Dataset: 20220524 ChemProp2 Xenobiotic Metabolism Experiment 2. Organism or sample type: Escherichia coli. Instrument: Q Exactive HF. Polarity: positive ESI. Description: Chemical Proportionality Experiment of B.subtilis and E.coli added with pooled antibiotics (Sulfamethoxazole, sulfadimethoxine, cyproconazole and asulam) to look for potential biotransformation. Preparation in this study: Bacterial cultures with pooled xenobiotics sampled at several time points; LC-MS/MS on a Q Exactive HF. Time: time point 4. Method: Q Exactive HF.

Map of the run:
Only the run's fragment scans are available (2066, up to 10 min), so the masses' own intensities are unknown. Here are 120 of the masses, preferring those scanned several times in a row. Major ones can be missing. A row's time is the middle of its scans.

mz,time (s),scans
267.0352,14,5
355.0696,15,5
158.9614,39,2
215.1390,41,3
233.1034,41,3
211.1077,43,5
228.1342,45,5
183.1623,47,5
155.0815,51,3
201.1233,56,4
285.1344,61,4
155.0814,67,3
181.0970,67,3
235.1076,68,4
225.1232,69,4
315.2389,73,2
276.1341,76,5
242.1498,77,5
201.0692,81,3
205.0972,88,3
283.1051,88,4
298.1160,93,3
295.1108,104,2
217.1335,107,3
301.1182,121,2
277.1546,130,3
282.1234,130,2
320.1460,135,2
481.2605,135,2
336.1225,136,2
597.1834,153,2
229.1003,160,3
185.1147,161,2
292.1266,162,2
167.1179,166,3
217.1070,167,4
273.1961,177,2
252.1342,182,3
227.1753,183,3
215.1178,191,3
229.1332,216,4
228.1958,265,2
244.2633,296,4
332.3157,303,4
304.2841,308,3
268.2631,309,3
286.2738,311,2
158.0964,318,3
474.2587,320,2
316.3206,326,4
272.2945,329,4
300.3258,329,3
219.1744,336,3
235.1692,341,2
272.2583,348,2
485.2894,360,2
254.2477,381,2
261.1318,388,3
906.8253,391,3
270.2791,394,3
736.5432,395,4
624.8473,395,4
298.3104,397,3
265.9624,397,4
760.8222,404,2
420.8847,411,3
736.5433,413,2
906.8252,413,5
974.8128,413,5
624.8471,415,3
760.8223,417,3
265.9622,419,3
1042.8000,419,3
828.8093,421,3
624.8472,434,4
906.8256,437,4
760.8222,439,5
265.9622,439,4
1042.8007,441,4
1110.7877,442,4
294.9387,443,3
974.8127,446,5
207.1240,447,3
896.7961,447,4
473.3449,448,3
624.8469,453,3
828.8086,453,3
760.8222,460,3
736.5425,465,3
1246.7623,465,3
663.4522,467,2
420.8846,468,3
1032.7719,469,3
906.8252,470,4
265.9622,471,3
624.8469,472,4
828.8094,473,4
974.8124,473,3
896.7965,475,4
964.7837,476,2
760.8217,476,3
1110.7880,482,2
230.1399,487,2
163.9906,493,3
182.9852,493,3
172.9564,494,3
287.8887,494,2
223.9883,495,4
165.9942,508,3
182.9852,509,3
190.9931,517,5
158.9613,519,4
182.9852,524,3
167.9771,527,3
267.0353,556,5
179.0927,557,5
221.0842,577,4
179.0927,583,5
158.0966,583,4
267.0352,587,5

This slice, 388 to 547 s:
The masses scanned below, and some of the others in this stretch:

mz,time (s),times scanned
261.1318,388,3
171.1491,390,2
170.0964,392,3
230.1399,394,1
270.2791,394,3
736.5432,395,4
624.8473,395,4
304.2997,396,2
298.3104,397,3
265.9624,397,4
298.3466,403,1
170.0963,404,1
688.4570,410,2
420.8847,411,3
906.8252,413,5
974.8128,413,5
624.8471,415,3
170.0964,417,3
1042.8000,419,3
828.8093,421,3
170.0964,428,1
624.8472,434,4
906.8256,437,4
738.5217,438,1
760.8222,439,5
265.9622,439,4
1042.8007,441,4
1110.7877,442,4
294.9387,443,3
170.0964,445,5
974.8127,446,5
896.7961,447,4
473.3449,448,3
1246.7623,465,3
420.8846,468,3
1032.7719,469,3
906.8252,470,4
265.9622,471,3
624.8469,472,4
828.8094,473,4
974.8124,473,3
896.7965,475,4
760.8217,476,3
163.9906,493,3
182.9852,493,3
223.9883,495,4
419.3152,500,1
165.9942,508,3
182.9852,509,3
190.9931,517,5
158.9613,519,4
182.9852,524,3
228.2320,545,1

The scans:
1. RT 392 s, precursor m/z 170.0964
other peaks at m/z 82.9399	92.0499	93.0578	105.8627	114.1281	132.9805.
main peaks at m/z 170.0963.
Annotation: Composition C12H12N+; not identified further.
Peak formulas, by exact mass:
- 170.0963: precursor
- 93.0578: C6H7N+•
- 92.0499: C6H6N+ loss of C6H6

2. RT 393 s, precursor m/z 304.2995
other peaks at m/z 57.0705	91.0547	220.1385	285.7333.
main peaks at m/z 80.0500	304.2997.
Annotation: Composition C21H38N+; not identified further. Class: Pyridines and derivatives.
Peak formulas, by exact mass:
- 304.2997: precursor
- 91.0547: C7H7+
- 80.0500: C5H6N+
- 57.0705: C4H9+

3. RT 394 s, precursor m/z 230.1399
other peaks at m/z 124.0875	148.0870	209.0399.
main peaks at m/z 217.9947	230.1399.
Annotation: Composition C12H16N5+; not identified further. A better scan would help confirm this.

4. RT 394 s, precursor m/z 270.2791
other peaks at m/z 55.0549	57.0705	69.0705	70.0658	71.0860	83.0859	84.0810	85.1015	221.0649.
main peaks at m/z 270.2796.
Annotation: Composition C17H36NO+; not identified further.
Peak formulas, by exact mass:
- 270.2796: precursor
- 85.1015: C6H13+ loss of C11H23NO
- 84.0810: C5H10N+ loss of C12H26O
- 83.0859: C6H11+ loss of C11H25NO
- 71.0860: C5H11+ loss of C12H25NO
- 70.0658: C4H8N+
- 69.0705: C5H9+
- 57.0705: C4H9+
- 55.0549: C4H7+

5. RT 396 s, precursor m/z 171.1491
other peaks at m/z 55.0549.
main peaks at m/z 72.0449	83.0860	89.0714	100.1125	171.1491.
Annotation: Likely formula C9H18N2O ([M+H]+, ion C9H19N2O+).
Peak formulas, by exact mass:
- 171.1491: precursor
- 100.1125: C6H14N+ loss of C3H5NO
- 89.0714: C3H9N2O+ loss of C6H10
- 83.0860: C6H11+ loss of C3H8N2O
- 72.0449: C3H6NO+ loss of C6H13N
- 55.0549: C4H7+ loss of C5H12N2O
Possible structures for C9H18N2O [M+H]+ (probability):
- 3-Cyclohexyl-1,1-dimethylurea, CN(C)C(=O)NC1CCCCC1: 0.30
- 3-(cyclohexylamino)propanamide, NC(=O)CCNC1CCCCC1: 0.03
- other: 0.67

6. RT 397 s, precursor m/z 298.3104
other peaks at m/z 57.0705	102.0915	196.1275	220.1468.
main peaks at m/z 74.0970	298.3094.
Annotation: Composition C19H40NO+; not identified further.
Peak formulas, by exact mass:
- 298.3094: precursor
- 102.0915: C5H12NO+ loss of C14H28
- 74.0970: C4H12N+
- 57.0705: C4H9+

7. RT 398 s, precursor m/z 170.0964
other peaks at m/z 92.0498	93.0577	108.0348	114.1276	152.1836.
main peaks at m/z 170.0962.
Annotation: Composition C12H12N+; not identified further.
Peak formulas, by exact mass:
- 170.0962: precursor
- 93.0577: C6H7N+•
- 92.0498: C6H6N+ loss of C6H6

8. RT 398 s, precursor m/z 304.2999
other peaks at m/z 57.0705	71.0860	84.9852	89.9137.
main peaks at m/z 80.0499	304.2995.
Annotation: [M]+ of C21H38N: Cetylpyridinium, CCCCCCCCCCCCCCCC[n+]1ccccc1, or an isomer much like it.
Peak formulas, by exact mass:
- 304.2995: precursor
- 80.0499: C5H6N+
- 71.0860: C5H11+
- 57.0705: C4H9+

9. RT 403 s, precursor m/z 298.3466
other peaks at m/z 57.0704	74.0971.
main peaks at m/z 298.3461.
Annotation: Composition C20H44N+; not identified further.
Peak formulas, by exact mass:
- 298.3461: precursor
- 74.0971: C4H12N+
- 57.0704: C4H9+

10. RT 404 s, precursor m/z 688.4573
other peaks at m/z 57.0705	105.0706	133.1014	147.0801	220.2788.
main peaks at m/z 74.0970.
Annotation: Small ions: 147.0801 C10H11O+, 133.1014 C10H13+, 74.0970 C4H12N+.

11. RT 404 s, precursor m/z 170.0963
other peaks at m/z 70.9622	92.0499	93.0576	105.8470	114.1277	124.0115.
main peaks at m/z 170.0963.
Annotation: Composition C12H12N+; not identified further. Class: Benzene and substituted derivatives.
Peak formulas, by exact mass:
- 170.0963: precursor
- 93.0576: C6H7N+•
- 92.0499: C6H6N+ loss of C6H6

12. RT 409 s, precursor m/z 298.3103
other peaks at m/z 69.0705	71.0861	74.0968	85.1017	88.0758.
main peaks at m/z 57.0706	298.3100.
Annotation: Likely formula C19H39NO ([M+H]+, ion C19H40NO+).
Peak formulas, by exact mass:
- 298.3100: precursor
- 88.0758: C4H10NO+
- 85.1017: C6H13+
- 74.0968: C4H12N+
- 71.0861: C5H11+
- 69.0705: C5H9+
- 57.0706: C4H9+

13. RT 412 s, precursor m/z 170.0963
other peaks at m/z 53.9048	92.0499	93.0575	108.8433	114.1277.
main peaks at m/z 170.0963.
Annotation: Composition C12H12N+; not identified further. Class: Benzene and substituted derivatives.
Peak formulas, by exact mass:
- 170.0963: precursor
- 93.0575: C6H7N+•
- 92.0499: C6H6N+ loss of C6H6

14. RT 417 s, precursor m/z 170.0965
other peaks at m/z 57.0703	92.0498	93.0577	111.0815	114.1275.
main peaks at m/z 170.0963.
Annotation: Composition C12H12N+; not identified further.
Peak formulas, by exact mass:
- 170.0963: precursor
- 93.0577: C6H7N+•
- 92.0498: C6H6N+ loss of C6H6

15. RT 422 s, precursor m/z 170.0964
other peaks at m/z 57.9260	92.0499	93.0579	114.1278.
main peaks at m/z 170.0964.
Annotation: Composition C12H12N+; not identified further.
Peak formulas, by exact mass:
- 170.0964: precursor
- 93.0579: C6H7N+•
- 92.0499: C6H6N+ loss of C6H6

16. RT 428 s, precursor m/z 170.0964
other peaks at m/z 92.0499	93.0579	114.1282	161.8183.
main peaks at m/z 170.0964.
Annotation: Composition C12H12N+; not identified further. Class: Benzene and substituted derivatives.
Peak formulas, by exact mass:
- 170.0964: precursor
- 93.0579: C6H7N+•
- 92.0499: C6H6N+ loss of C6H6

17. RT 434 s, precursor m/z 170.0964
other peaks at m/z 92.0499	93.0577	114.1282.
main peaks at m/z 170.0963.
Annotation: Composition C12H12N+; not identified further.
Peak formulas, by exact mass:
- 170.0963: precursor
- 93.0577: C6H7N+•
- 92.0499: C6H6N+ loss of C6H6

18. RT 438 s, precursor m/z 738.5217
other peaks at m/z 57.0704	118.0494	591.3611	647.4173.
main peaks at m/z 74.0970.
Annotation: Small ions: 74.0970 C4H12N+, 57.0704 C4H9+.

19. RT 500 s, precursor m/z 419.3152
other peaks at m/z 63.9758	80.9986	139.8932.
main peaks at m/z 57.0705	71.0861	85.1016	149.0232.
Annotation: Likely formula C26H42O4 ([M+H]+, ion C26H43O4+).
Peak formulas, by exact mass:
- 149.0232: C8H5O3+
- 85.1016: C6H13+
- 71.0861: C5H11+
- 57.0705: C4H9+

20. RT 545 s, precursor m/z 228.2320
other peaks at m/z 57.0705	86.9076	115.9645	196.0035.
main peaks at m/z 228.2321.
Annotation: Composition C14H30NO+; not identified further.

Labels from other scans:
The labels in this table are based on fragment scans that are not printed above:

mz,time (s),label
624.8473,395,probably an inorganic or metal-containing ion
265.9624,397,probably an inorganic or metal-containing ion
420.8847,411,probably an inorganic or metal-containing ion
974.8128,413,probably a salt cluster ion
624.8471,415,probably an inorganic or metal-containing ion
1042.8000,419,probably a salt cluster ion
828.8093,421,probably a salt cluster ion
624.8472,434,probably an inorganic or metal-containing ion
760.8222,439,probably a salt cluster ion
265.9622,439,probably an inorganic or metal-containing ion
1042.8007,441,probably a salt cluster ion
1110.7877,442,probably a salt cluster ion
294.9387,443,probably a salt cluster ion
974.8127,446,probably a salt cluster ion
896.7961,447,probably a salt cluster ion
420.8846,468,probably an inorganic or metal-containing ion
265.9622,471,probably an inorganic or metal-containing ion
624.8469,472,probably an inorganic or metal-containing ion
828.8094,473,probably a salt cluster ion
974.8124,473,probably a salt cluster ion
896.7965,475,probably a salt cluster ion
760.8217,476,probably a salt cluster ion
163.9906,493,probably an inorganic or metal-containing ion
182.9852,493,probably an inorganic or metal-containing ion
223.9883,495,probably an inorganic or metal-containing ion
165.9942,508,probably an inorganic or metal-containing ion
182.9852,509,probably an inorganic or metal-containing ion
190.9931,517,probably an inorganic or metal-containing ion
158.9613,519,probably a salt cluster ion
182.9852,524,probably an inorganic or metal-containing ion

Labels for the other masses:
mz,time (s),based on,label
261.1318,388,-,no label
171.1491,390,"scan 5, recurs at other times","probably C9H18N2O [M+H]+ (perhaps background, or a peak's tail)"
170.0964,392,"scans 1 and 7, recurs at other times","C12H12N+ (perhaps background, or a peak's tail)"
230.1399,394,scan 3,probably C12H16N5+
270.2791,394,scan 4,C17H36NO+
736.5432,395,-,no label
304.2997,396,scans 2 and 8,"Cetylpyridinium or an isomer, C21H38N [M]+, usually a lab contaminant"
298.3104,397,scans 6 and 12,probably C19H39NO [M+H]+
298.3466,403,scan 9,C20H44N+
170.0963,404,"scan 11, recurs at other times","C12H12N+ (perhaps background, or a peak's tail)"
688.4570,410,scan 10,no label
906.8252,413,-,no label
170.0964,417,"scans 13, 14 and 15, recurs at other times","C12H12N+ (perhaps background, or a peak's tail)"
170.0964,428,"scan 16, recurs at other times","C12H12N+ (perhaps background, or a peak's tail)"
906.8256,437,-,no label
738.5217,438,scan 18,no label
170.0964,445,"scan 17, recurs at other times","C12H12N+ (perhaps background, or a peak's tail)"
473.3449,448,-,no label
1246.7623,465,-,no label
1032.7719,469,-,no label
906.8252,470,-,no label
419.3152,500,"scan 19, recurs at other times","probably C26H42O4 [M+H]+ (perhaps background, or a peak's tail)"
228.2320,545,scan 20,probably C14H30NO+